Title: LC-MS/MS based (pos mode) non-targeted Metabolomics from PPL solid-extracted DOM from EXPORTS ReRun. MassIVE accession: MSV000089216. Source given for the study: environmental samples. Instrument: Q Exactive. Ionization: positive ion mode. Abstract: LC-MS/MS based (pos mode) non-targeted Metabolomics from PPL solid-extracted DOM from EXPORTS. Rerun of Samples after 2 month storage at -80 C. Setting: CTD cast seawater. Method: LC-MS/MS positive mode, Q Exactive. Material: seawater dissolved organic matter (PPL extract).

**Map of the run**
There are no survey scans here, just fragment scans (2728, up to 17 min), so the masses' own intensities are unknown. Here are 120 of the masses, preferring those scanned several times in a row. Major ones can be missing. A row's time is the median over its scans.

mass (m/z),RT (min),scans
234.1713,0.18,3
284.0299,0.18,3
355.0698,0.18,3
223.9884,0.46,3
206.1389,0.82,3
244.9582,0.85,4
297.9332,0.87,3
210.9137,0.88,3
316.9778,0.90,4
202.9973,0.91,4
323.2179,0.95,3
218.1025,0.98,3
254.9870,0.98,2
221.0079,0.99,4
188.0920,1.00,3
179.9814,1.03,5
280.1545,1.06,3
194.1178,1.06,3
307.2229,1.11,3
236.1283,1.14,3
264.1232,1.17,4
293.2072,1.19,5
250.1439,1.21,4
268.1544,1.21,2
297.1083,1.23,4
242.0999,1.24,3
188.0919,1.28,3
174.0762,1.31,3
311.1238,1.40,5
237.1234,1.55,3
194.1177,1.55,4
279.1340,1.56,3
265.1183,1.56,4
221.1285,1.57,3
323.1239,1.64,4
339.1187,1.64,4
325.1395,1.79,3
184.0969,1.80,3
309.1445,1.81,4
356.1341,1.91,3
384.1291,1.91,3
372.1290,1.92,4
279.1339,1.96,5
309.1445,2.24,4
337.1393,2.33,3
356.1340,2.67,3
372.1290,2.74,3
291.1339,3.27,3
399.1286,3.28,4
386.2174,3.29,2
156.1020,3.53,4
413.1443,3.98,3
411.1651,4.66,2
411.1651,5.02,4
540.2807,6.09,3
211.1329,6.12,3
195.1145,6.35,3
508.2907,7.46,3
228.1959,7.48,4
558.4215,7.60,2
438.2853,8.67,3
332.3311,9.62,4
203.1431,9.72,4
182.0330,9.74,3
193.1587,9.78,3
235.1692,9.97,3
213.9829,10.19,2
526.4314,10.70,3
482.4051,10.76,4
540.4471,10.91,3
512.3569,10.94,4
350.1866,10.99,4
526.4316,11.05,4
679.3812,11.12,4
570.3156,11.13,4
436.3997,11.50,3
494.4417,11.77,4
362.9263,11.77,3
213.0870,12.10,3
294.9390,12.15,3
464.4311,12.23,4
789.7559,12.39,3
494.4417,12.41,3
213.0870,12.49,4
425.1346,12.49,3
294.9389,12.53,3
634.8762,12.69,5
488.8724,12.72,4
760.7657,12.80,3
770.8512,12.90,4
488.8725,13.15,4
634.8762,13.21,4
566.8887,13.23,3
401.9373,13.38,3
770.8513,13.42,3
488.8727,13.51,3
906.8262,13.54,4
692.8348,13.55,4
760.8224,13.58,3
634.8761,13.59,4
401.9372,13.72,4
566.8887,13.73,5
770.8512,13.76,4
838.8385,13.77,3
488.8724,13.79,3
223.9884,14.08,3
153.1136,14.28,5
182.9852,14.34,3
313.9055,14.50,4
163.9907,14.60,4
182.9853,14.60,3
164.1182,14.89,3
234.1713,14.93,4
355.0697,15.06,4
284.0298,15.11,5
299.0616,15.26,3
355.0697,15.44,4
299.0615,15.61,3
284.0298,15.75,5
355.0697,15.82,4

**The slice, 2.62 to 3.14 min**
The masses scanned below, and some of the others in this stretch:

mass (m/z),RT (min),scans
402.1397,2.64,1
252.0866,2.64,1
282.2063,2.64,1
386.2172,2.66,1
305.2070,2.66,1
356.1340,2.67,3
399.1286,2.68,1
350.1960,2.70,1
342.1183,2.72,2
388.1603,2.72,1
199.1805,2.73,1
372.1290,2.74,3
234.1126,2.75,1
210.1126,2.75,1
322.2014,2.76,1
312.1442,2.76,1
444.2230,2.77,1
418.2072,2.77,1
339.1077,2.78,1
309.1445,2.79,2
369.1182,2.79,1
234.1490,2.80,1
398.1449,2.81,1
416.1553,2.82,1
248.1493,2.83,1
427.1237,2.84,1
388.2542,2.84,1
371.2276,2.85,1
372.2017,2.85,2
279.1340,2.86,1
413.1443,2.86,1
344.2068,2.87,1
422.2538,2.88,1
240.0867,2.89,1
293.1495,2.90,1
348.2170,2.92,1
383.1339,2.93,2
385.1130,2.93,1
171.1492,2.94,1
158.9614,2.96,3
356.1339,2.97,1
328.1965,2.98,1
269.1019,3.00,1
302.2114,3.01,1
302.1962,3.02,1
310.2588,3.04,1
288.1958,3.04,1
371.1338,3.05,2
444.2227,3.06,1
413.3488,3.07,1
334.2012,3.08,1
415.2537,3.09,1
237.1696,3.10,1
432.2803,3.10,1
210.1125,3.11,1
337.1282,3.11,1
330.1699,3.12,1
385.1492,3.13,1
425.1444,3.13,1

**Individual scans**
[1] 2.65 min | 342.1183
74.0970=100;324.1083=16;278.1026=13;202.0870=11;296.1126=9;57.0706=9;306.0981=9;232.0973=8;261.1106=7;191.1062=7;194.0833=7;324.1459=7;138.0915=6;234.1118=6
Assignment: Ion C15H20NO8+, likely [M+H]+ of C15H19NO8; structure open.
Annotated peaks:
- 57.0706: C4H9+
- 74.0970: C4H12N+
- 138.0915: C8H12NO+
- 202.0870: C12H12NO2+ loss of C3H8O6
- 232.0973: C13H14NO3+ loss of C2H6O5
- 278.1026: C14H16NO5+ loss of CH2O2 + H2O
- 306.0981: C15H16NO6+ loss of 2 H2O
- 324.1083: C15H18NO7+ loss of H2O

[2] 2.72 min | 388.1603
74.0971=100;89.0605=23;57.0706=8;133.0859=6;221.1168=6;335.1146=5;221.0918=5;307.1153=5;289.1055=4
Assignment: Ion formula C17H26NO9+; adduct and structure open.
Annotated peaks:
- 57.0706: C4H9+
- 89.0605: C4H9O2+
- 133.0859: C6H13O3+

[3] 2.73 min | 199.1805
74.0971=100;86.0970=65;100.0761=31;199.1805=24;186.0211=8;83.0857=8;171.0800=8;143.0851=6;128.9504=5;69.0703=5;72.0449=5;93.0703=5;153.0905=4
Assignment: Ion C11H23N2O+, likely [M+H]+ of C11H22N2O; structure open. Likely class: Organic carbonic acids and derivatives.
Annotated peaks:
- 69.0703: C5H9+ loss of C6H14N2O
- 72.0449: C3H6NO+ loss of C8H17N
- 74.0971: C4H12N+ loss of C7H11NO
- 83.0857: C6H11+ loss of C5H12N2O
- 86.0970: C5H12N+ loss of C6H11NO
- 93.0703: C7H9+
- 100.0761: C5H10NO+ loss of C6H13N
- 199.1805: precursor
Possible structures for C11H22N2O [M+H]+ (probability):
- 3-cyclohexyl-1,1-diethylurea, CCN(CC)C(=O)NC1CCCCC1 (0.20)
- none of these (0.80)

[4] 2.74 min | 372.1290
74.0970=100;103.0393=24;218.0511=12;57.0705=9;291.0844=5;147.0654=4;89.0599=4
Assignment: Best ion formula, uncertain: C16H22NO9+. A better scan would help confirm this.
Annotated peaks:
- 57.0705: C4H9+
- 89.0599: C4H9O2+
- 103.0393: C4H7O3+
- 147.0654: C6H11O4+
- 218.0511: C4H12NO9+ loss of C12H10

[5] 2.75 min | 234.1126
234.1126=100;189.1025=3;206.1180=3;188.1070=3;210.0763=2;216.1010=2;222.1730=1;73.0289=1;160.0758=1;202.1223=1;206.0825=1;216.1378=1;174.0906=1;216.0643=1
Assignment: Ion formula C13H16NO3+; adduct and structure open.

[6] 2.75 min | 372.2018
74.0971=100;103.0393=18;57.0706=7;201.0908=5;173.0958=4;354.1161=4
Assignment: Best ion formula, uncertain: C18H30NO7+.
Annotated peaks:
- 57.0706: C4H9+
- 103.0393: C4H7O3+
- 173.0958: C12H13O+
- 201.0908: C13H13O2+

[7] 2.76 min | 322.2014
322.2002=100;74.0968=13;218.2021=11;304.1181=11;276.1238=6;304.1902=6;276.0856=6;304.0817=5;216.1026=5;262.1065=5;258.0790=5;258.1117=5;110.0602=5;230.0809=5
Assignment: Fragments with one fitting formula: 110.0602 C6H8NO+, 74.0968 C4H12N+.

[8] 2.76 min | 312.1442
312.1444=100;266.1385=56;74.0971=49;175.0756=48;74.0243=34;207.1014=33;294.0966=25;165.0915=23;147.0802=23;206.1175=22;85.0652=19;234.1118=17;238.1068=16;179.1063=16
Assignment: Ion C15H22NO6+, likely [M+H]+ of C15H21NO6; structure open.
Annotated peaks:
- 74.0243: C2H4NO2+
- 74.0971: C4H12N+
- 85.0652: C5H9O+
- 147.0802: C10H11O+ loss of C5H11NO5
- 165.0915: C10H13O2+ loss of C5H9NO4
- 175.0756: C11H11O2+ loss of C4H11NO4
- 179.1063: C11H15O2+ loss of C4H7NO4
- 206.1175: C12H16NO2+ loss of C3H6O4
- 207.1014: C12H15O3+ loss of C3H7NO3
- 266.1385: C14H20NO4+ loss of CH2O2
- 312.1444: precursor
Possible structures for C15H21NO6 [M+H]+ (probability):
- Domoic acid, CC(=CC=CC(C)C(=O)O)C1CNC(C(=O)O)C1CC(=O)O (0.41)
- none of these (0.59)

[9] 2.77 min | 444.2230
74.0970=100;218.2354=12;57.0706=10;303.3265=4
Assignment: Fragments with one fitting formula: 74.0970 C4H12N+. Candidate ion formulas, none certain: C21H34NO9+ 0.10.

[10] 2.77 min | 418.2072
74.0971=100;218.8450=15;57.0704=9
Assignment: Best ion formula, uncertain: C19H32NO9+. Another ion of the same compound would help confirm this.
Annotated peaks:
- 57.0704: C4H9+
- 74.0971: C4H12N+

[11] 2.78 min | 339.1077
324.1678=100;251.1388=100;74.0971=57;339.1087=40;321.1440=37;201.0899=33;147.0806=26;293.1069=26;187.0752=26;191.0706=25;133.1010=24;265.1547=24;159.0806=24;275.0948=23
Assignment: Ion C16H19O8+, likely [M+H]+ of C16H18O8; structure open.

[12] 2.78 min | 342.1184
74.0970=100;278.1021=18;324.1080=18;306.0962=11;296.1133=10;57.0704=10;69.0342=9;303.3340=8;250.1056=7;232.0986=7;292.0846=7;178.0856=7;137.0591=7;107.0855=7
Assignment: Ion C15H20NO8+, likely [M+H]+ of C15H19NO8; structure open.
Annotated peaks:
- 57.0704: C4H9+
- 69.0342: C4H5O+
- 74.0970: C4H12N+
- 107.0855: C8H11+
- 278.1021: C14H16NO5+ loss of CH2O2 + H2O
- 296.1133: C14H18NO6+ loss of CH2O2
- 324.1080: C15H18NO7+ loss of H2O

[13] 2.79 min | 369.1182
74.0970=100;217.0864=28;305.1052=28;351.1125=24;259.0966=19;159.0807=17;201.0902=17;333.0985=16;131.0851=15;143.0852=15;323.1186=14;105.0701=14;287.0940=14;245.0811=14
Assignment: Best ion formula, uncertain: C17H21O9+. A better scan would help confirm this.
Annotated peaks:
- 105.0701: C8H9+
- 131.0851: C10H11+
- 143.0852: C11H11+
- 159.0807: C11H11O+
- 217.0864: C13H13O3+ loss of C4H8O6
- 245.0811: C14H13O4+ loss of C3H8O5
- 259.0966: C15H15O4+ loss of C2H6O5
- 333.0985: C17H17O7+ loss of 2 H2O

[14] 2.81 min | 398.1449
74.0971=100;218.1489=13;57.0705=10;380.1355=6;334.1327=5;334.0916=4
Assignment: Best ion formula, uncertain: C18H24NO9+. Another ion of the same compound would help confirm this.
Annotated peaks:
- 57.0705: C4H9+
- 74.0971: C4H12N+
- 380.1355: C18H22NO8+ loss of H2O

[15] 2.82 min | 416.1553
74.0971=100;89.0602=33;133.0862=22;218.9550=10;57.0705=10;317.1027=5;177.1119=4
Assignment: Best ion formula, uncertain: C18H26NO10+. A better scan would help confirm this.
Annotated peaks:
- 57.0705: C4H9+
- 89.0602: C4H9O2+
- 133.0862: C6H13O3+
- 177.1119: C8H17O4+
- 317.1027: C17H17O6+

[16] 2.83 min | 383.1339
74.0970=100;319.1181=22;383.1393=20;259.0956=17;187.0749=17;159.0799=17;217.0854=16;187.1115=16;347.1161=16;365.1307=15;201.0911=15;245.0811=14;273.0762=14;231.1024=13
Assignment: Ion formula C18H23O9+; adduct and structure open. A better scan would help confirm this.

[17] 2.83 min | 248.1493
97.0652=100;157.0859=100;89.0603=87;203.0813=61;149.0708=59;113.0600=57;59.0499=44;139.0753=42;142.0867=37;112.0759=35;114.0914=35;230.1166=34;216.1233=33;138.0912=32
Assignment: Ion C11H22NO5+, likely [M+H]+ of C11H21NO5; structure open.
Annotated peaks:
- 59.0499: C3H7O+ loss of C8H15NO4
- 89.0603: C4H9O2+ loss of C7H13NO3
- 97.0652: C6H9O+ loss of C5H13NO4
- 112.0759: C6H10NO+ loss of C5H12O4
- 113.0600: C6H9O2+ loss of C5H13NO3
- 114.0914: C6H12NO+ loss of C5H10O4
- 138.0912: C8H12NO+
- 139.0753: C8H11O2+
- 142.0867: C7H12NO2+ loss of C4H10O3
- 157.0859: C8H13O3+ loss of C3H9NO2
- 216.1233: C10H18NO4+ loss of CH4O

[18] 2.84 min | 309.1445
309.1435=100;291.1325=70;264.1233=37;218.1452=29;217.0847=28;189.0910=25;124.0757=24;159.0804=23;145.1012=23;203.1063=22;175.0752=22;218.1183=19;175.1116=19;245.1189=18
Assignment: Mass differences fit CH3NO to 264.1233. Fragments with one fitting formula: 145.1012 C11H13+, 124.0757 C7H10NO+.

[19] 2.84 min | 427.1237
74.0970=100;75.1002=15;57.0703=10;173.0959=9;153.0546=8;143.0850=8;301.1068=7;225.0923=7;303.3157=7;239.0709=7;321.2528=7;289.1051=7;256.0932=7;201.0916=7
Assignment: Fragments with one fitting formula: 153.0546 C8H9O3+, 74.0970 C4H12N+, 57.0703 C4H9+.

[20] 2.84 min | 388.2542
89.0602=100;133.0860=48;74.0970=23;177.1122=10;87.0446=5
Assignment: Ion formula C16H38NO9+; adduct and structure open. Likely class: Organooxygen compounds.
Annotated peaks:
- 87.0446: C4H7O2+
- 89.0602: C4H9O2+
- 133.0860: C6H13O3+
- 177.1122: C8H17O4+

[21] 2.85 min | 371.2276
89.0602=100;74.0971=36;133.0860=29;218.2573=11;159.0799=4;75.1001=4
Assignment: Likely Octaethylene glycol, OCCOCCOCCOCCOCCOCCOCCOCCO (C16H34O9, [M+H]+).
Annotated peaks:
- 89.0602: C4H9O2+
- 133.0860: C6H13O3+
- 159.0799: C11H11O+
Possible structures for C16H34O9 [M+H]+ (probability):
- Octaethylene glycol, OCCOCCOCCOCCOCCOCCOCCOCCO (0.71)
- none of these (0.29)

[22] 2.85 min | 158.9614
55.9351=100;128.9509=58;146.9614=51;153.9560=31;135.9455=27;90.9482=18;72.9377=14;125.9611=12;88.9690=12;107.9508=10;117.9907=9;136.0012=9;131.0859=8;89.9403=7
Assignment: Likely salt cluster ion.

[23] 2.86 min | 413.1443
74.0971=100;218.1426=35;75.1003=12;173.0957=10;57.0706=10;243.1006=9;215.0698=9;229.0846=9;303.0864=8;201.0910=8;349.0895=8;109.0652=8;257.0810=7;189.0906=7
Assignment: Best ion formula, uncertain: C19H25O10+. A better scan would help confirm this. Some main peaks are unassigned, so the spectrum may be mixed.

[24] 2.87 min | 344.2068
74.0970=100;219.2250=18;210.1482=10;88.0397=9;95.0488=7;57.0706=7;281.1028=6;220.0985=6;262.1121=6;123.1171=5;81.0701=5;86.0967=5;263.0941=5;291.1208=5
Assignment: Best ion formula, uncertain: C17H30NO6+. A better scan would help confirm this.
Annotated peaks:
- 57.0706: C4H9+
- 74.0970: C4H12N+
- 81.0701: C6H9+
- 86.0967: C5H12N+
- 88.0397: C3H6NO2+
- 95.0488: C6H7O+
- 123.1171: C9H15+

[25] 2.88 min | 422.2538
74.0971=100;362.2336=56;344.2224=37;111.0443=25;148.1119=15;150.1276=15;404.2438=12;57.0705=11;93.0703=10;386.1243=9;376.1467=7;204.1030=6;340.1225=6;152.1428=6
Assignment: Mass differences fit H2O to 404.2438, C2H4O2 to 362.2336. Candidate ion formulas, none certain: C23H36NO6+ 0.93. The first would be C23H35NO6 as [M+H]+. Assuming C23H36NO6+: fragment formulas: 404.2438 C23H34NO5+, 362.2336 C21H32NO4+, 344.2224 C21H30NO3+, 204.1030 C12H14NO2+, 152.1428 C10H18N+, 150.1276 C10H16N+, 148.1119 C10H14N+, 111.0443 C6H7O2+, 93.0703 C7H9+, 74.0971 C4H12N+, 57.0705 C4H9+.

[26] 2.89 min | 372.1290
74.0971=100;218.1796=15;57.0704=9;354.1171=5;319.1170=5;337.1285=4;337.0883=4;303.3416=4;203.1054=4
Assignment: Best ion formula, uncertain: C16H22NO9+. A better scan would help confirm this.
Annotated peaks:
- 57.0704: C4H9+

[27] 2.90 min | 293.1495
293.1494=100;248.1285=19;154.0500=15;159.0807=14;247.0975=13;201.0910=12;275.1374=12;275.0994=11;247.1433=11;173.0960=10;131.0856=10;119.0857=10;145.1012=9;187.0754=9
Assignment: Best ion formula, uncertain: C15H21N2O4+. A better scan would help confirm this.
Annotated peaks:
- 119.0857: C9H11+ loss of C6H10N2O4
- 131.0856: C10H11+ loss of C5H10N2O4
- 145.1012: C11H13+ loss of C4H8N2O4
- 154.0500: C7H8NO3+ loss of C8H13NO
- 159.0807: C11H11O+ loss of C4H10N2O3
- 173.0960: C12H13O+ loss of C3H8N2O3
- 187.0754: C12H11O2+ loss of C3H10N2O2
- 201.0910: C13H13O2+ loss of C2H8N2O2
- 247.0975: C14H15O4+ loss of CH6N2
- 248.1285: C14H18NO3+ loss of CH3NO
- 293.1494: precursor
Possible structures for C15H20N2O4 [M+H]+ (probability):
- Bripiodionen, CC(C)C1OC(=C2C(=O)C(CC(N)=O)N=C2O)C=CC1C (0.13)
- none of these (0.87)

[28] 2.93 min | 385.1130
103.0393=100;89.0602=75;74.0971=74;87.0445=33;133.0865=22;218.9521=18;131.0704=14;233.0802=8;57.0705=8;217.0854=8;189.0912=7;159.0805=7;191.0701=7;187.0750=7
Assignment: Best ion formula, uncertain: C17H21O10+.
Annotated peaks:
- 57.0705: C4H9+
- 87.0445: C4H7O2+
- 89.0602: C4H9O2+
- 103.0393: C4H7O3+
- 131.0704: C6H11O3+
- 133.0865: C6H13O3+
- 159.0805: C11H11O+
- 187.0750: C12H11O2+ loss of C5H10O8
- 189.0912: C12H13O2+ loss of C5H8O8
- 191.0701: C11H11O3+ loss of C6H10O7

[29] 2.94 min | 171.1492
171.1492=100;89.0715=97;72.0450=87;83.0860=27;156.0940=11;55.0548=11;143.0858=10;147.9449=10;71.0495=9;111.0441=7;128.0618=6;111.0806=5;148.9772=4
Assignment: Tentatively 3-Cyclohexyl-1,1-dimethylurea, CN(C)C(=O)NC1CCCCC1 (C9H18N2O, [M+H]+).
Annotated peaks:
- 55.0548: C4H7+ loss of C5H12N2O
- 71.0495: C4H7O+ loss of C5H12N2
- 72.0450: C3H6NO+ loss of C6H13N
- 83.0860: C6H11+ loss of C3H8N2O
- 89.0715: C3H9N2O+ loss of C6H10
- 111.0806: C7H11O+ loss of C2H8N2
- 171.1492: precursor
Possible structures for C9H18N2O [M+H]+ (probability):
- 3-Cyclohexyl-1,1-dimethylurea, CN(C)C(=O)NC1CCCCC1 (0.53)
- none of these (0.47)

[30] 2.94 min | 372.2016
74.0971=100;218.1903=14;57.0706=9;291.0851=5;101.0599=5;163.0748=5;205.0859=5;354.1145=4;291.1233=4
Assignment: Best ion formula, uncertain: C18H30NO7+. A better scan would help confirm this.
Annotated peaks:
- 57.0706: C4H9+
- 74.0971: C4H12N+
- 101.0599: C5H9O2+
- 163.0748: C10H11O2+
- 218.1903: C15H24N+ loss of C3H6O7
- 291.1233: C16H19O5+

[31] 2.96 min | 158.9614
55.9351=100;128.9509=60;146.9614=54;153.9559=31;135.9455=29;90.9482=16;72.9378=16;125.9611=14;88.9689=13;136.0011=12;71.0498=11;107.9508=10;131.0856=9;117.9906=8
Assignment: Likely salt cluster ion.

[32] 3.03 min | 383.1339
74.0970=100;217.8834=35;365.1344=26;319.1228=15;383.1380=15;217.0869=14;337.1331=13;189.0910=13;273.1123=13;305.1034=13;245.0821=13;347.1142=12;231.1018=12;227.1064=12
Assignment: Ion C18H23O9+, likely [M+H]+ of C18H22O9; structure open. Some main peaks are unassigned, so the spectrum may be mixed.

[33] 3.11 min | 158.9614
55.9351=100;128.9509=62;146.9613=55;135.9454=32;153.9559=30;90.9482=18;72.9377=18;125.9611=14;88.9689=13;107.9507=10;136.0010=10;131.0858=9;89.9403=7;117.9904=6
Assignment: Likely salt cluster ion.

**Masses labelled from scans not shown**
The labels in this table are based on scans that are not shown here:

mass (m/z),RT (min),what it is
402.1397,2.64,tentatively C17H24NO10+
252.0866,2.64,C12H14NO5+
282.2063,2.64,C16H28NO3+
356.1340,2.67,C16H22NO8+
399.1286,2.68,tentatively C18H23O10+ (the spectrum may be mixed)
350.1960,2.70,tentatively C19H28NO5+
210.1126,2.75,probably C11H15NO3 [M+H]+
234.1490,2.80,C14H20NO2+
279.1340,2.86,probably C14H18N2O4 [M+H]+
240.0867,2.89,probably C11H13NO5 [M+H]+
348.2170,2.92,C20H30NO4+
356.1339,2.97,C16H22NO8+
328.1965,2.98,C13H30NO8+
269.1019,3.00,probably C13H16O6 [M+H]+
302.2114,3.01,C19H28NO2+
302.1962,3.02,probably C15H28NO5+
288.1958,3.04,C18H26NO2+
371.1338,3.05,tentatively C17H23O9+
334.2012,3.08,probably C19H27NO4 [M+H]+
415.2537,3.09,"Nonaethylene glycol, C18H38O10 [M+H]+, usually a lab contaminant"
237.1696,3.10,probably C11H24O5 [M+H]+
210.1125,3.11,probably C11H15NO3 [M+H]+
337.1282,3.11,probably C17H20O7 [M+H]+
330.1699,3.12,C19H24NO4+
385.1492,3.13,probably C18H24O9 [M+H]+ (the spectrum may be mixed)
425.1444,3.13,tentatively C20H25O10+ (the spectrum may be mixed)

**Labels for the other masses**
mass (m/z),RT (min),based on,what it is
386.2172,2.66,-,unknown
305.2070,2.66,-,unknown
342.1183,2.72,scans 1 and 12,probably C15H19NO8 [M+H]+
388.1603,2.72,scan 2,C17H26NO9+
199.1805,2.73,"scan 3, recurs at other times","probably C11H22N2O [M+H]+ (perhaps background, or a peak's tail)"
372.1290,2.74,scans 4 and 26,tentatively C16H22NO9+
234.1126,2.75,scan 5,probably C13H16NO3+
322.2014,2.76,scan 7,unknown
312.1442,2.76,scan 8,probably C15H21NO6 [M+H]+
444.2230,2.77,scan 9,unknown
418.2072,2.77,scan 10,tentatively C19H32NO9+
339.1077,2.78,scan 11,probably C16H18O8 [M+H]+
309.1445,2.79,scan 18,unknown
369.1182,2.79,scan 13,tentatively C17H21O9+
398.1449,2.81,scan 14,tentatively C18H24NO9+
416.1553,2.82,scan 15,tentatively C18H26NO10+
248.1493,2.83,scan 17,probably C11H21NO5 [M+H]+
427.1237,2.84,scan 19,unknown
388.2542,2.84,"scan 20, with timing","probably [M+NH4]+ of the molecule that gives 371.2276 (likely Octaethylene glycol), usually a lab contaminant"
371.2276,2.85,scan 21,"likely Octaethylene glycol, C16H34O9 [M+H]+, usually a lab contaminant"
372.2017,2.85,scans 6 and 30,tentatively C18H30NO7+
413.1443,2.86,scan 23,tentatively C19H25O10+ (the spectrum may be mixed)
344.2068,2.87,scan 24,tentatively C17H30NO6+
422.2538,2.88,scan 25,unknown
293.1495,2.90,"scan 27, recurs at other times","tentatively C15H21N2O4+ (perhaps background, or a peak's tail)"
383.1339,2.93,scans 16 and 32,probably C18H22O9 [M+H]+ (the spectrum may be mixed)
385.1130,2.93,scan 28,tentatively C17H21O10+
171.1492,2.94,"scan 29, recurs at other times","tentatively 3-Cyclohexyl-1,1-dimethylurea, C9H18N2O [M+H]+ (perhaps background, or a peak's tail)"
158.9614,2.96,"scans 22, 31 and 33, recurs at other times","probably a salt cluster ion (perhaps background, or a peak's tail)"
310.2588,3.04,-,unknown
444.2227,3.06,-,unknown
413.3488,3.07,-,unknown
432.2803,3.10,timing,"probably [M+NH4]+ of the molecule that gives 415.2537 (Nonaethylene glycol), usually a lab contaminant"

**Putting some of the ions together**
- At 2.85 min, 2 masses probably come from one molecule, likely Octaethylene glycol (C16H34O9), usually a lab contaminant: 371.2276 [M+H]+ and 388.2542 [M+NH4]+.
- At 3.09 min, 2 masses probably come from one molecule, Nonaethylene glycol (C18H38O10), usually a lab contaminant: 415.2537 [M+H]+ and 432.2803 [M+NH4]+.